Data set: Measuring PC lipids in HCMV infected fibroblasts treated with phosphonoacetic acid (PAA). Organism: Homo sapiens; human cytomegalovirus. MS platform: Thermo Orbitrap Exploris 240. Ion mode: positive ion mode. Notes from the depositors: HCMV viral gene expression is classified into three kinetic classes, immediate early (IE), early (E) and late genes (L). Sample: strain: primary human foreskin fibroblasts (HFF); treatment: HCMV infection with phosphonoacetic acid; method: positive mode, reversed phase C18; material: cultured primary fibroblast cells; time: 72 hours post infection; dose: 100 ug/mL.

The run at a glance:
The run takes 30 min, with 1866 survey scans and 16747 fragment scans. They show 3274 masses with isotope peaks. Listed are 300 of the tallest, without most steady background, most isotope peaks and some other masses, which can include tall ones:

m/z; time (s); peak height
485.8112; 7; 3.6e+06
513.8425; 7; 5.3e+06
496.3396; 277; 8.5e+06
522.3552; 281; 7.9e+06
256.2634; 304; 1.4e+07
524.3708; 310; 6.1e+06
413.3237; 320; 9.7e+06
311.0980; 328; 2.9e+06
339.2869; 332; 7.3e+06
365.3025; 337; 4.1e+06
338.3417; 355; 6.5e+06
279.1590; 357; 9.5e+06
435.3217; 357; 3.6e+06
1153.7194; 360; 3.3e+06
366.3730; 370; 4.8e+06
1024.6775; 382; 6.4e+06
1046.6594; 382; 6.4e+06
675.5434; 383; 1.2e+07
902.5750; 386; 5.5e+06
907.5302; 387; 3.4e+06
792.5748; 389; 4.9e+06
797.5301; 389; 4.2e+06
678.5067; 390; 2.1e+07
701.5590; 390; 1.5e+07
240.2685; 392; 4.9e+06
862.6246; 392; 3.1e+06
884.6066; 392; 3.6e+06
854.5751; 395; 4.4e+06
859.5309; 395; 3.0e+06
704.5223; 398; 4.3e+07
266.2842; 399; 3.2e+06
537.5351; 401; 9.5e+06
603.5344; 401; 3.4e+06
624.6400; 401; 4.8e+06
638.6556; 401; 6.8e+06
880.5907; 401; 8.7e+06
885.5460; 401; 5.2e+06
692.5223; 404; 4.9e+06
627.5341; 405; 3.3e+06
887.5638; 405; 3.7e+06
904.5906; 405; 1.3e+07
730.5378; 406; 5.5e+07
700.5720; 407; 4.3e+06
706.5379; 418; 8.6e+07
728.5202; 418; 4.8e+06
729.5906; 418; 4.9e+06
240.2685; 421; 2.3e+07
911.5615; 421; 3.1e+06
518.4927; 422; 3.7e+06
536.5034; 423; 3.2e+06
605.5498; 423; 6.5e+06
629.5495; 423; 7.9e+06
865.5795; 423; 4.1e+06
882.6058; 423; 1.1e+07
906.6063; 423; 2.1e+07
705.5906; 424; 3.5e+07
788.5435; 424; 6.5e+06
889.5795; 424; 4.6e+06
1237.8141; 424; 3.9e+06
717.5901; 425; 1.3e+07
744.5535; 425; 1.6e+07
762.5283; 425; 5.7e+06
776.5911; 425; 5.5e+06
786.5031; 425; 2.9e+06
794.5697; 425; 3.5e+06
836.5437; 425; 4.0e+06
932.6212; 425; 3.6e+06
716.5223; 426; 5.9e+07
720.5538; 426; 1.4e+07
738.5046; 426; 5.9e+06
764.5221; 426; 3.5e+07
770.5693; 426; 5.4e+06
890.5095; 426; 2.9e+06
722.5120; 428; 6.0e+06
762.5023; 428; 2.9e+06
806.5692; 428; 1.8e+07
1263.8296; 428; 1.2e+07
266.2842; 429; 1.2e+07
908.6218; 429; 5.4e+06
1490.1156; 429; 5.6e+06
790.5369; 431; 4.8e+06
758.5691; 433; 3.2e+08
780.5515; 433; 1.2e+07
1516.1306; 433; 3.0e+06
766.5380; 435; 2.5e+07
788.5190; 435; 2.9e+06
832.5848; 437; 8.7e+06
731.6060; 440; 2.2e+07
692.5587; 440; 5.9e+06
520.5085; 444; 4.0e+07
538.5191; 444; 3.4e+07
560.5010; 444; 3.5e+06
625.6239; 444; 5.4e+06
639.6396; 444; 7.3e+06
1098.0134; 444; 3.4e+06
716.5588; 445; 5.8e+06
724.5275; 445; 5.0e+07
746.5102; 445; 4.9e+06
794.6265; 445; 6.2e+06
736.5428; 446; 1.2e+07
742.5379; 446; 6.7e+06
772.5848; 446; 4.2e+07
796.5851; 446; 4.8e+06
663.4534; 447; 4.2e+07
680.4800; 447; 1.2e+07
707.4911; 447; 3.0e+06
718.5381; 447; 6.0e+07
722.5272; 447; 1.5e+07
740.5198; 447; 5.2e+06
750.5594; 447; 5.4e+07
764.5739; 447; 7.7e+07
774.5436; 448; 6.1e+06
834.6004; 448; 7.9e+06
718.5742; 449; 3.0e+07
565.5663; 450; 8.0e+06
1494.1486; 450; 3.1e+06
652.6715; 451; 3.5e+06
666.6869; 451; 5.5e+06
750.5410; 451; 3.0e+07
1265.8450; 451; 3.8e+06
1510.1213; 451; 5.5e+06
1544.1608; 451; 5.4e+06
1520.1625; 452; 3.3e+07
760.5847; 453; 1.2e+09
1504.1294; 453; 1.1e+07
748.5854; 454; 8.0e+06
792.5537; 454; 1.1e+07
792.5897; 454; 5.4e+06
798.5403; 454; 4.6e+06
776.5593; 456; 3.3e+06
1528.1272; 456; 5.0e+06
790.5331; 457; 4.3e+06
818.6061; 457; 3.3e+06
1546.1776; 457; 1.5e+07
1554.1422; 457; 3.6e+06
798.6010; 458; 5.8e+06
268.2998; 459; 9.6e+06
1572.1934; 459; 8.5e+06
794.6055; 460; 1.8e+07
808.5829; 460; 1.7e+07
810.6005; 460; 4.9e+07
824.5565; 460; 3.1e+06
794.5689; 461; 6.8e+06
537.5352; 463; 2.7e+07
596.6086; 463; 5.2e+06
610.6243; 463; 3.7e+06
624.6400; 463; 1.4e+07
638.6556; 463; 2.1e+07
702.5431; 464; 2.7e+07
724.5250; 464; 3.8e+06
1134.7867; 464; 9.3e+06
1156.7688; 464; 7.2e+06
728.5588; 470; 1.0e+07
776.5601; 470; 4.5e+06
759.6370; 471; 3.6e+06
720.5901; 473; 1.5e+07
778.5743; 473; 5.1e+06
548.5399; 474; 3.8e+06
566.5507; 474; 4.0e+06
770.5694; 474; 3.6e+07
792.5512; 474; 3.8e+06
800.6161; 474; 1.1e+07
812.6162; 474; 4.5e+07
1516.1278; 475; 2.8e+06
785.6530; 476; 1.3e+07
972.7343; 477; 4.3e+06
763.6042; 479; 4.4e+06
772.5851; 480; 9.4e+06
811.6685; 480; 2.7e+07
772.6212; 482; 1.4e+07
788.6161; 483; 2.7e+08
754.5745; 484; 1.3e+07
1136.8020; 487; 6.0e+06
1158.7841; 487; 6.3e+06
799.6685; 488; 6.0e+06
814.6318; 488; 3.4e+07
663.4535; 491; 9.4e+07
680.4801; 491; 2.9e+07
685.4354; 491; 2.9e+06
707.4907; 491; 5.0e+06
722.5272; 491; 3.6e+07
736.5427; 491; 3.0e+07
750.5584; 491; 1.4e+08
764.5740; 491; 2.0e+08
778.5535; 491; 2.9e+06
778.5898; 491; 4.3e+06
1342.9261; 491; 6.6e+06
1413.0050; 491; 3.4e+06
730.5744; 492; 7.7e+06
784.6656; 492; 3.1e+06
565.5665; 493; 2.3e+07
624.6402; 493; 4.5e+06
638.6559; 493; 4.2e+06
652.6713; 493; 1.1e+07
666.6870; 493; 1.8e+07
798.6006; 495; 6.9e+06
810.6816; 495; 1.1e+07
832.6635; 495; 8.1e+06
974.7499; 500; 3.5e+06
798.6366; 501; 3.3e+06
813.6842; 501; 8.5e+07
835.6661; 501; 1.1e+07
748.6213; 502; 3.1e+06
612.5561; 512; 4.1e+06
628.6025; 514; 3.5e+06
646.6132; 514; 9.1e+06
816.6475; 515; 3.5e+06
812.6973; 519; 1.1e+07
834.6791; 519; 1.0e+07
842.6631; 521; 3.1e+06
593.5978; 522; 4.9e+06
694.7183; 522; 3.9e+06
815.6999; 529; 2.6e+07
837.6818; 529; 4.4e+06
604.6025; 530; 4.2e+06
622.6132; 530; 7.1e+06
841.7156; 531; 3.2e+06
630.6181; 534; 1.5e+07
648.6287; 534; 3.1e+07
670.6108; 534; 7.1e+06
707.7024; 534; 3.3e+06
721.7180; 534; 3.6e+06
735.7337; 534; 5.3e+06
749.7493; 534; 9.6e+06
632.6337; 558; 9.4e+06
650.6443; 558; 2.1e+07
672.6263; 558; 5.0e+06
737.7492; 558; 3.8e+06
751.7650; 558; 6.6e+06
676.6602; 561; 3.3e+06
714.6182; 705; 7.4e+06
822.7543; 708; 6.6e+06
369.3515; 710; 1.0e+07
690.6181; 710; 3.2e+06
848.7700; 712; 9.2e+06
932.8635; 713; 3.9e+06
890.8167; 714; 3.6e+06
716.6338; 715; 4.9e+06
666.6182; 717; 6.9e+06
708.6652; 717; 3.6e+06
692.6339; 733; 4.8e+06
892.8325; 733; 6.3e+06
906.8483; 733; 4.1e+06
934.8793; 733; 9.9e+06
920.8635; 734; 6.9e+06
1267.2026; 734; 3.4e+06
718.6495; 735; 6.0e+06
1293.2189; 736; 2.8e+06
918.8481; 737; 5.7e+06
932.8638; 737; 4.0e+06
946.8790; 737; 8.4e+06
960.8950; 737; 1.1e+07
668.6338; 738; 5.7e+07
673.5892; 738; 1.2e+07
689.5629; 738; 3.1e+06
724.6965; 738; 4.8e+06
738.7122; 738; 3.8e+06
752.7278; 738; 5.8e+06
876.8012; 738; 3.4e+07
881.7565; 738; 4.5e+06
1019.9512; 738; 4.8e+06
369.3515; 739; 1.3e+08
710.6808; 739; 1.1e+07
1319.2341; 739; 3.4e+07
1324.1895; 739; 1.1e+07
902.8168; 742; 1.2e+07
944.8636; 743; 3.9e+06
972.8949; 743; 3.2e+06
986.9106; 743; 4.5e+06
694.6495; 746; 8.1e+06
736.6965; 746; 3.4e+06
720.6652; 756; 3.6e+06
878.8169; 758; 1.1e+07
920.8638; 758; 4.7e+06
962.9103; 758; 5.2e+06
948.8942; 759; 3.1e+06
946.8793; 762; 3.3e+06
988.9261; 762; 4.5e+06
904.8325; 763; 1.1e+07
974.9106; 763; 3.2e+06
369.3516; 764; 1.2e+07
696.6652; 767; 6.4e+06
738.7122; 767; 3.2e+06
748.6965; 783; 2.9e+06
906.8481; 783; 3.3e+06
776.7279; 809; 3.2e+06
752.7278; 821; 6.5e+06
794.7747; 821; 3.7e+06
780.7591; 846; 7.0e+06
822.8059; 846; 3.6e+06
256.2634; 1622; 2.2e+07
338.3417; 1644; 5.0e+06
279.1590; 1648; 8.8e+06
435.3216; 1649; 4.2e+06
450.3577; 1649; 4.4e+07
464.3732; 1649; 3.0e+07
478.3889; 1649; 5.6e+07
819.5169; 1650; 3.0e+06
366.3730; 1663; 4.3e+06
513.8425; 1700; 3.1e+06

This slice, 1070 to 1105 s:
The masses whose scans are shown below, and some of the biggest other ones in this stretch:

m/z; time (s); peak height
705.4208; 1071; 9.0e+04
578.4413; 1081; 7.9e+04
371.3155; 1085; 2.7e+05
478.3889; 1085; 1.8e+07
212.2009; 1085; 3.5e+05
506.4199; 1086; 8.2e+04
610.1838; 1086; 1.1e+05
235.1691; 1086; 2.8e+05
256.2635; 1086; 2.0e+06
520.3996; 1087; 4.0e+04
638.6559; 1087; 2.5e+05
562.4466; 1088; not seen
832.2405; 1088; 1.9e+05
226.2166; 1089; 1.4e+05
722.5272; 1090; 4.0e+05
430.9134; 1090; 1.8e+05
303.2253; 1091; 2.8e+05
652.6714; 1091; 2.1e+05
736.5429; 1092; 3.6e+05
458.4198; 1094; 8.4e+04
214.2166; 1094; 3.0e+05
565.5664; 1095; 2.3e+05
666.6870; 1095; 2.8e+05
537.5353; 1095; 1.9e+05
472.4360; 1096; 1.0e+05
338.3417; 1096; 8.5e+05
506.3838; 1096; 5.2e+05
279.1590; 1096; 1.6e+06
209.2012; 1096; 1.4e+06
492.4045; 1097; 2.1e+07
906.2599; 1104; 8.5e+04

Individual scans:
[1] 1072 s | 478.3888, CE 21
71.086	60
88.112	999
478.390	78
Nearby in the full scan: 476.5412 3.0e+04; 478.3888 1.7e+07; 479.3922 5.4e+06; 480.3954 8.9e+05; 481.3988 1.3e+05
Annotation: Tentative composition C29H52NO4+. Confidence 0.68.
Peak formulas, by exact mass: 478.390 = precursor; 88.112 = C5H14N+; 71.086 = C5H11+

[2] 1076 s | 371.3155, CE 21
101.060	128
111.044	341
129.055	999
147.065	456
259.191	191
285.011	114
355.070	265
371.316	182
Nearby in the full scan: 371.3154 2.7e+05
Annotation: [M+H]+ of C22H42O4. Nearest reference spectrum Di(2-ethylhexyl) adipate, CCCCC(CC)COC(=O)CCCCC(=O)OCC(CC)CCCC; the fit is partial, so an isomer is as likely.
Peak formulas, by exact mass: 371.316 = precursor; 259.191 = C14H27O4+; 147.065 = C6H11O4+; 129.055 = C6H9O3+; 111.044 = C6H7O2+; 101.060 = C5H9O2+

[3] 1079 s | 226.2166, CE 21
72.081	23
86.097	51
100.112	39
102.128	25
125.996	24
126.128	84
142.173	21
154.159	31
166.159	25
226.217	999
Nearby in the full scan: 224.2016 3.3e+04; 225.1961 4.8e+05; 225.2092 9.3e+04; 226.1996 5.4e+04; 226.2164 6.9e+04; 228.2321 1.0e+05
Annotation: Tentative composition C14H28NO+. Confidence 0.84.
Peak formulas, by exact mass: 226.217 = precursor; 166.159 = C11H20N+ loss of C3H8O; 154.159 = C10H20N+ loss of C4H8O; 126.128 = C8H16N+; 102.128 = C6H16N+; 100.112 = C6H14N+; 86.097 = C5H12N+; 72.081 = C4H10N+

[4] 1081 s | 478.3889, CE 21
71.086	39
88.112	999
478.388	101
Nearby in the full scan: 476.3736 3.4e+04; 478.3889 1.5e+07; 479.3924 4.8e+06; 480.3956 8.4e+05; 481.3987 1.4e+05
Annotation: Tentative composition C29H52NO4+. Confidence 0.86.
Peak formulas, by exact mass: 478.388 = precursor; 88.112 = C5H14N+

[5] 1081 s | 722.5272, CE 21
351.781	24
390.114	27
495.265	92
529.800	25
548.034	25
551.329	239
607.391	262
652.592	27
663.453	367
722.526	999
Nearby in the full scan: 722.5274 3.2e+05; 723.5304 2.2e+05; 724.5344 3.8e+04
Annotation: Formula candidates: C45H73NO4P+ 0.34. Neutral losses: C3H9N to 663.453.

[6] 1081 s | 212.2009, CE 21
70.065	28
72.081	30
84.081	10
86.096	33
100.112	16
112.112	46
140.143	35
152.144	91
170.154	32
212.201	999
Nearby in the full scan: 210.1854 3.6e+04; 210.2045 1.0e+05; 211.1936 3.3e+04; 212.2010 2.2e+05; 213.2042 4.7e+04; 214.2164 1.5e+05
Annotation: The ion is C13H26NO+. Confidence 0.99.
Peak formulas, by exact mass: 212.201 = precursor; 170.154 = C10H20NO+ loss of C3H6; 152.144 = C10H18N+ loss of C3H8O; 140.143 = C9H18N+ loss of C4H8O; 112.112 = C7H14N+; 100.112 = C6H14N+; 86.096 = C5H12N+; 84.081 = C5H10N+; 72.081 = C4H10N+; 70.065 = C4H8N+

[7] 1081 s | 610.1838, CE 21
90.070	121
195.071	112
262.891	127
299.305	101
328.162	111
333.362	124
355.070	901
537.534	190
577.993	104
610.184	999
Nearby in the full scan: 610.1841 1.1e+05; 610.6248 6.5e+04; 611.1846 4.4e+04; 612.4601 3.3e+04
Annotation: Reads as siloxane background ion. A better scan would help confirm this. Confidence 0.93.

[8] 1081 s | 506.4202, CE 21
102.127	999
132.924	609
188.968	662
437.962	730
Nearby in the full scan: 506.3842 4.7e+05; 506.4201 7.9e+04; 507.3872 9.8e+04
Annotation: Tentative composition C31H56NO4+. Much of the strong signal is not assigned to this ion. The spectrum may be mixed.

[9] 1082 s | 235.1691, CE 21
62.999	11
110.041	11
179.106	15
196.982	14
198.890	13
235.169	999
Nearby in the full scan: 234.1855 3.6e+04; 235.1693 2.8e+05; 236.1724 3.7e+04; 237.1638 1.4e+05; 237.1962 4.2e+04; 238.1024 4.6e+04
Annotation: Tentative composition C15H23O2+.

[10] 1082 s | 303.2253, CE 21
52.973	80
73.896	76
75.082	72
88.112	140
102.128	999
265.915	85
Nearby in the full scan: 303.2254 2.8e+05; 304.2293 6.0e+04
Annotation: Unknown.

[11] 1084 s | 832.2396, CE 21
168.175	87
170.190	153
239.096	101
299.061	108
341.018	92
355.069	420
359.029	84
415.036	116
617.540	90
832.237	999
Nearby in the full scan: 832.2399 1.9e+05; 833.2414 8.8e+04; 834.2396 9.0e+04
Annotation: No confident match or formula.

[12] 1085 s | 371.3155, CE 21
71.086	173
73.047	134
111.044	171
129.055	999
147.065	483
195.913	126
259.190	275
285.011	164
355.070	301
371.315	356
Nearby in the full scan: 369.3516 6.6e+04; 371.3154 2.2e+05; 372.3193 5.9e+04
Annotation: Tentative composition C22H43O4+. A better scan would help confirm this. Confidence 0.80.
Peak formulas, by exact mass: 371.315 = precursor; 259.190 = C14H27O4+; 147.065 = C6H11O4+; 129.055 = C6H9O3+; 111.044 = C6H7O2+; 71.086 = C5H11+

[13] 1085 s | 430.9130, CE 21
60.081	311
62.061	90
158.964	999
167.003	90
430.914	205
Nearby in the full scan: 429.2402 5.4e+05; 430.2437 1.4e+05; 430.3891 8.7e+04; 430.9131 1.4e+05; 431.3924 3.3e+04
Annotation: Reads as salt cluster ion. A better scan would help confirm this. Confidence 0.78. The spectrum may be mixed.

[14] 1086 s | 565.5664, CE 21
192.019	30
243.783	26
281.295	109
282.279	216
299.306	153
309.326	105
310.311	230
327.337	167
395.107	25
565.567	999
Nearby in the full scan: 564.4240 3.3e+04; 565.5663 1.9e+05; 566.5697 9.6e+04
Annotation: [M+H]+ of C36H72N2O2; probably N-[2-(hexadecanoylamino)ethyl]octadecanamide, CCCCCCCCCCCCCCCCCC(=O)NCCNC(=O)CCCCCCCCCCCCCCC or a near isomer. Confidence 0.72.
Peak formulas, by exact mass: 565.567 = precursor; 327.337 = C20H43N2O+; 310.311 = C20H40NO+; 309.326 = C20H41N2+; 299.306 = C18H39N2O+; 282.279 = C18H36NO+; 281.295 = C18H37N2+

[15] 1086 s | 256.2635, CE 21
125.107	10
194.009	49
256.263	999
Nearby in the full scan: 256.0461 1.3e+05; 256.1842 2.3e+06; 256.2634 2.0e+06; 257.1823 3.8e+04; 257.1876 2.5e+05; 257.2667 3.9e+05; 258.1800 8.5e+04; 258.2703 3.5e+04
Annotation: The ion is C16H34NO+. May be an in-source fragment. The spectrum may be mixed.

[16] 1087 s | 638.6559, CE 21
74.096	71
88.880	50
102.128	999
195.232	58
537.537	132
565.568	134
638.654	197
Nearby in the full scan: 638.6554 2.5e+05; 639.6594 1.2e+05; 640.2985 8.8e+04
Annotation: Formula candidates: C40H84N3O2+ 0.21.

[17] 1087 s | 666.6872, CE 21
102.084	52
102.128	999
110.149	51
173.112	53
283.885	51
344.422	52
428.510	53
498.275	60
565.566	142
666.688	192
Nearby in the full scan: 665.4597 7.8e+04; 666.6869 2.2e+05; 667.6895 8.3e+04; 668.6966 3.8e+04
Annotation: Formula candidates: C42H88N3O2+ 0.17.

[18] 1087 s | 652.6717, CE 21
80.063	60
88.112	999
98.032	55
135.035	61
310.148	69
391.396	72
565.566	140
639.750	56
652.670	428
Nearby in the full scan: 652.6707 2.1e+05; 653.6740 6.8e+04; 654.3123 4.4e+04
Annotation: Formula candidates: C41H86N3O2+ 0.13.

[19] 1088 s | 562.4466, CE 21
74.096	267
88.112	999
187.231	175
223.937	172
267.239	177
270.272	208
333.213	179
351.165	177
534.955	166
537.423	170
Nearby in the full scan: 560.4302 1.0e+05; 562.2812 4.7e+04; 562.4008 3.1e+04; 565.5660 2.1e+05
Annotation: No confident match or formula.

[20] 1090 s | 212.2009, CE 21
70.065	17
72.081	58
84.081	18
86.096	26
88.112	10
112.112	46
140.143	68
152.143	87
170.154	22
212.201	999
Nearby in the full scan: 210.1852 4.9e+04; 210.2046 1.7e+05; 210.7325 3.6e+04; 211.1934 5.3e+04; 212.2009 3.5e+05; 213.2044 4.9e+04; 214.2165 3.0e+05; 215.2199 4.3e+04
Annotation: The ion is C13H26NO+. Confidence 0.99.
Peak formulas, by exact mass: 212.201 = precursor; 170.154 = C10H20NO+ loss of C3H6; 152.143 = C10H18N+ loss of C3H8O; 140.143 = C9H18N+ loss of C4H8O; 112.112 = C7H14N+; 88.112 = C5H14N+; 86.096 = C5H12N+; 84.081 = C5H10N+; 72.081 = C4H10N+; 70.065 = C4H8N+

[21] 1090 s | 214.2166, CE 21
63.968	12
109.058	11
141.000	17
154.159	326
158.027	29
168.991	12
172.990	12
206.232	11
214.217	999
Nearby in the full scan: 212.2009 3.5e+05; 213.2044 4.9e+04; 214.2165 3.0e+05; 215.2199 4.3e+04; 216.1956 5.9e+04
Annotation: Ion C13H28NO+, likely [M+H]+ of C13H27NO; structure open. Confidence 0.93.
Peak formulas, by exact mass: 214.217 = precursor; 154.159 = C10H20N+ loss of C3H8O

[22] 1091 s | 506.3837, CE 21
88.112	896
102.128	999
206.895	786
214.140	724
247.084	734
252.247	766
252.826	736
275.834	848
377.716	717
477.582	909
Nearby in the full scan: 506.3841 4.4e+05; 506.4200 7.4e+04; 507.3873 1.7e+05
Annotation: Tentative composition C30H52NO5+. A better scan would help confirm this. Much of the strong signal is not assigned to this ion.

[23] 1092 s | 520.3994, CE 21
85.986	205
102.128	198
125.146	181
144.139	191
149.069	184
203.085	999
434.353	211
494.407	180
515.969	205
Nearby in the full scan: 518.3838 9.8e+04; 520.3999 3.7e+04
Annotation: Unknown.

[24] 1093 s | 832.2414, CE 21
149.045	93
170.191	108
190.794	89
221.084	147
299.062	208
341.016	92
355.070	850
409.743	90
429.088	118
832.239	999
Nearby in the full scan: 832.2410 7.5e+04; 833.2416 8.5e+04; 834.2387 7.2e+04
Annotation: Reads as siloxane background ion. Confidence 0.95.

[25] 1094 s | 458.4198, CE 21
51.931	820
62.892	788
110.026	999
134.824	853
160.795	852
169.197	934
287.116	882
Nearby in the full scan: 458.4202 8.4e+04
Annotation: Tentative composition C27H56NO4+. A better scan would help confirm this. Much of the strong signal is not assigned to this ion.

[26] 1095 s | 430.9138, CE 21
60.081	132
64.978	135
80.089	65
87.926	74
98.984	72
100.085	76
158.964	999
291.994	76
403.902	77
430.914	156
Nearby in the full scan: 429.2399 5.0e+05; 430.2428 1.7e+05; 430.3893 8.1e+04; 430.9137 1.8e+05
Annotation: Reads as salt cluster ion. A better scan would help confirm this. Confidence 0.78. The spectrum may be mixed.

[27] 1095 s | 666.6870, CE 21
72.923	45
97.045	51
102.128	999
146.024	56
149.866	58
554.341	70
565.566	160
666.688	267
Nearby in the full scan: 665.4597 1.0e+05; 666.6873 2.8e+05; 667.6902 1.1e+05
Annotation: Formula candidates: C42H88N3O2+ 0.40.

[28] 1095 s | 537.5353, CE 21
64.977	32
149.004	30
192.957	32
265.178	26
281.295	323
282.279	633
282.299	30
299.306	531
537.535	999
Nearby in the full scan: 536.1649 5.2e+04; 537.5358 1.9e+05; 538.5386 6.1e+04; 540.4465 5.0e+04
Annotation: [M+H]+ of C34H68N2O2; probably N-[2-(hexadecanoylamino)ethyl]hexadecanamide, CCCCCCCCCCCCCCCC(=O)NCCNC(=O)CCCCCCCCCCCCCCC or a near isomer. Confidence 0.72. Likely class: Fatty Acyls.
Peak formulas, by exact mass: 537.535 = precursor; 299.306 = C18H39N2O+; 282.279 = C18H36NO+; 281.295 = C18H37N2+

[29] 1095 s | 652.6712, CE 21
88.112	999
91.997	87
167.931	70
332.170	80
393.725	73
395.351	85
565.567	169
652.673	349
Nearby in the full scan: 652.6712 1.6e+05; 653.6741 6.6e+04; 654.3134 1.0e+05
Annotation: Formula candidates: C41H86N3O2+ 0.29.

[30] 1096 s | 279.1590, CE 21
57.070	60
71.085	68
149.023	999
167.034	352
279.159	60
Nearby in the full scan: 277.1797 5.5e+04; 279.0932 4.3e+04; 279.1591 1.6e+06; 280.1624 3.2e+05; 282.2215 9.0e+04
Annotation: [M+H]+ of C16H22O4; best candidate, uncertain: MEHP, CCCCC(CC)COC(=O)c1ccccc1C(=O)O. Confidence 0.67. Likely class: Benzene and substituted derivatives.
Peak formulas, by exact mass: 279.159 = precursor; 167.034 = C8H7O4+; 149.023 = C8H5O3+; 71.085 = C5H11+; 57.070 = C4H9+
Ranked candidates for C16H22O4 [M+H]+: MEHP, CCCCC(CC)COC(=O)c1ccccc1C(=O)O, p=0.67; Octyl hydrogen phthalate, CCCCCCCCOC(=O)c1ccccc1C(=O)O, p=0.04; something else, p=0.29

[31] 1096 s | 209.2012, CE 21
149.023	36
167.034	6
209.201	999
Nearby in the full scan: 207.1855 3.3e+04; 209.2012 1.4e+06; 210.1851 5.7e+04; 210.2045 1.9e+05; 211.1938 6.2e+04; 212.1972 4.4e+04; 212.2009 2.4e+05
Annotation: The ion is C13H25N2+. A better scan would help confirm this.

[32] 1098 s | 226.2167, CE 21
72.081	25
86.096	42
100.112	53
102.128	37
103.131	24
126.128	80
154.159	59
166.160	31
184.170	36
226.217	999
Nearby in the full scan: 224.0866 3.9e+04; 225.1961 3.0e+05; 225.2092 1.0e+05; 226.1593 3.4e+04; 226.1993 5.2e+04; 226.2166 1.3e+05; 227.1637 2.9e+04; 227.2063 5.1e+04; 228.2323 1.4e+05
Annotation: Tentative composition C14H28NO+. Confidence 0.84.
Peak formulas, by exact mass: 226.217 = precursor; 184.170 = C11H22NO+ loss of C3H6; 166.160 = C11H20N+ loss of C3H8O; 154.159 = C10H20N+ loss of C4H8O; 126.128 = C8H16N+; 102.128 = C6H16N+; 100.112 = C6H14N+; 86.096 = C5H12N+; 72.081 = C4H10N+

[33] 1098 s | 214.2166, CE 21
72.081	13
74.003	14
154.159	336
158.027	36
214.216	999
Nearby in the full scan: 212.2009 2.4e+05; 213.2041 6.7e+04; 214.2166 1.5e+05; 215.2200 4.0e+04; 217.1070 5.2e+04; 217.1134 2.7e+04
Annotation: Ion C13H28NO+, likely [M+H]+ of C13H27NO; structure open. Confidence 0.73.
Peak formulas, by exact mass: 214.216 = precursor; 154.159 = C10H20N+ loss of C3H8O; 72.081 = C4H10N+

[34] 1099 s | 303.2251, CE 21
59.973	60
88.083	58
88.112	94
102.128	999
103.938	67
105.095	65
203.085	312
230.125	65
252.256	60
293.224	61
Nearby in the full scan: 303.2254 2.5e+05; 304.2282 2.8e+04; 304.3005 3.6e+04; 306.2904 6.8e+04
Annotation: Unassigned.

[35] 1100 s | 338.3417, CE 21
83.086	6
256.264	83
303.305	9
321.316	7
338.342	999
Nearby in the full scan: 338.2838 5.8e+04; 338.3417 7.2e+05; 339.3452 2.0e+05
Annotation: Ion C22H44NO+, likely [M+H]+ of C22H43NO; structure open. Confidence 0.75.
Peak formulas, by exact mass: 338.342 = precursor; 321.316 = C22H41O+ loss of NH3; 303.305 = C22H39+ loss of H2O + NH3; 256.264 = C16H34NO+ loss of C6H10; 83.086 = C6H11+
Ranked candidates for C22H43NO [M+H]+: N-cyclohexylhexadecanamide, CCCCCCCCCCCCCCCC(=O)NC1CCCCC1, p=0.11; something else, p=0.89

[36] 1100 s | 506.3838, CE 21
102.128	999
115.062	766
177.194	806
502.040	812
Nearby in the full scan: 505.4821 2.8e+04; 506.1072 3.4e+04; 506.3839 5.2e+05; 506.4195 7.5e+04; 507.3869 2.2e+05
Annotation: Tentative composition C30H52NO5+.

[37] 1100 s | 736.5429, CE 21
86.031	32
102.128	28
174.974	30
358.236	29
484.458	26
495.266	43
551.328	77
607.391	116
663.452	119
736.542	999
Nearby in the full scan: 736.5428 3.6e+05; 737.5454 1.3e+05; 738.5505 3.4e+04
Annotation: No confident match or formula.

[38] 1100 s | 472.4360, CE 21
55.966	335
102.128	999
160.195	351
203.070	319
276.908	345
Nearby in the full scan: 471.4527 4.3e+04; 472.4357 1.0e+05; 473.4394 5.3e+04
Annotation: Tentative composition C28H58NO4+. A better scan would help confirm this.

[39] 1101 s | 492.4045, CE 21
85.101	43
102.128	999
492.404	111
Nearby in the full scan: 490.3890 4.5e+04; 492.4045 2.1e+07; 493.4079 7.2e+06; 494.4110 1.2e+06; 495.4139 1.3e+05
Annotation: Tentative composition C30H54NO4+. A better scan would help confirm this. Confidence 0.80.
Peak formulas, by exact mass: 492.404 = precursor; 85.101 = C6H13+

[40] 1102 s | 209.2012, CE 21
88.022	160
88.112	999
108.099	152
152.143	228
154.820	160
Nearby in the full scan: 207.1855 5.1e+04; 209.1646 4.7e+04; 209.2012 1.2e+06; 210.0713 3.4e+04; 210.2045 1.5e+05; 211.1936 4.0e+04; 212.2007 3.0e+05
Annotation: The ion is C13H25N2+. Confidence 0.93.
Peak formulas, by exact mass: 152.143 = C10H18N+ loss of C3H7N; 88.112 = C5H14N+

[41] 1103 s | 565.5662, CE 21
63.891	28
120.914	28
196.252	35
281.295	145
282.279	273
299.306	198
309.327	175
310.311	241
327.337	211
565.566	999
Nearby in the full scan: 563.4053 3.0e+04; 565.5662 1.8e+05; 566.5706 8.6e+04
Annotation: [M+H]+ of C36H72N2O2; probably N-[2-(hexadecanoylamino)ethyl]octadecanamide, CCCCCCCCCCCCCCCCCC(=O)NCCNC(=O)CCCCCCCCCCCCCCC or a near isomer. Confidence 0.72.
Peak formulas, by exact mass: 565.566 = precursor; 327.337 = C20H43N2O+; 310.311 = C20H40NO+; 309.327 = C20H41N2+; 299.306 = C18H39N2O+; 282.279 = C18H36NO+; 281.295 = C18H37N2+

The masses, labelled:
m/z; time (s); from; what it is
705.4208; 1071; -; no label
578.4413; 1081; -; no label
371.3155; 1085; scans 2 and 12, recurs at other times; tentatively Di(2-ethylhexyl) adipate or an isomer, C22H42O4 [M+H]+, usually a lab contaminant (perhaps background, or a peak's tail)
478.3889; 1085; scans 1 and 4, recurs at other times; tentatively C29H52NO4+ (perhaps background, or a peak's tail)
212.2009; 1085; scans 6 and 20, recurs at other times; C13H26NO+ (perhaps background, or a peak's tail)
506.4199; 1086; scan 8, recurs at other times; tentatively C31H56NO4+ (the spectrum may be mixed) (perhaps background, or a peak's tail)
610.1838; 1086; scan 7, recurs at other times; probably a siloxane background ion (perhaps background, or a peak's tail)
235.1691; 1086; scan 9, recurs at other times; tentatively C15H23O2+ (perhaps background, or a peak's tail)
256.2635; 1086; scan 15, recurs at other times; probably C16H34NO+ (the spectrum may be mixed) (perhaps background, or a peak's tail)
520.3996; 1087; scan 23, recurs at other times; no label (perhaps background, or a peak's tail)
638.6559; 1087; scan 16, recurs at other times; no label (perhaps background, or a peak's tail)
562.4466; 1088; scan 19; no label
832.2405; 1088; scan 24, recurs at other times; probably a siloxane background ion (perhaps background, or a peak's tail)
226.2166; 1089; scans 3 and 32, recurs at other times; tentatively C14H28NO+ (perhaps background, or a peak's tail)
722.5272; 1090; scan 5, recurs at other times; no label (perhaps background, or a peak's tail)
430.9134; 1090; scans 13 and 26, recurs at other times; probably a salt cluster ion (perhaps background, or a peak's tail)
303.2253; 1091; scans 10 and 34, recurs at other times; no label (perhaps background, or a peak's tail)
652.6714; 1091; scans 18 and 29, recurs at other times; no label (perhaps background, or a peak's tail)
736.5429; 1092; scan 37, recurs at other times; no label (perhaps background, or a peak's tail)
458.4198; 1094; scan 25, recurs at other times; tentatively C27H56NO4+ (the spectrum may be mixed) (perhaps background, or a peak's tail)
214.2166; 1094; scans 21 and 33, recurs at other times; probably C13H27NO [M+H]+ (perhaps background, or a peak's tail)
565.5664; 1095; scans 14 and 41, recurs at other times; likely N-[2-(hexadecanoylamino)ethyl]octadecanamide or an isomer, C36H72N2O2 [M+H]+, usually a lab contaminant (perhaps background, or a peak's tail)
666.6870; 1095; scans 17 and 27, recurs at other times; no label (perhaps background, or a peak's tail)
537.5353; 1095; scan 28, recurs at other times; likely N-[2-(hexadecanoylamino)ethyl]hexadecanamide or an isomer, C34H68N2O2 [M+H]+, usually a lab contaminant (perhaps background, or a peak's tail)
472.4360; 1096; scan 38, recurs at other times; tentatively C28H58NO4+ (perhaps background, or a peak's tail)
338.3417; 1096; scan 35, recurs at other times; probably C22H43NO [M+H]+ (perhaps background, or a peak's tail)
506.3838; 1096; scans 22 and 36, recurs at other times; tentatively C30H52NO5+ (the spectrum may be mixed) (perhaps background, or a peak's tail)
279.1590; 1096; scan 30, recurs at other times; tentatively MEHP, C16H22O4 [M+H]+, usually a lab contaminant (perhaps background, or a peak's tail)
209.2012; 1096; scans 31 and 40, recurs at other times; probably C13H25N2+ (perhaps background, or a peak's tail)
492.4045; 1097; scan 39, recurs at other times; tentatively C30H54NO4+ (perhaps background, or a peak's tail)
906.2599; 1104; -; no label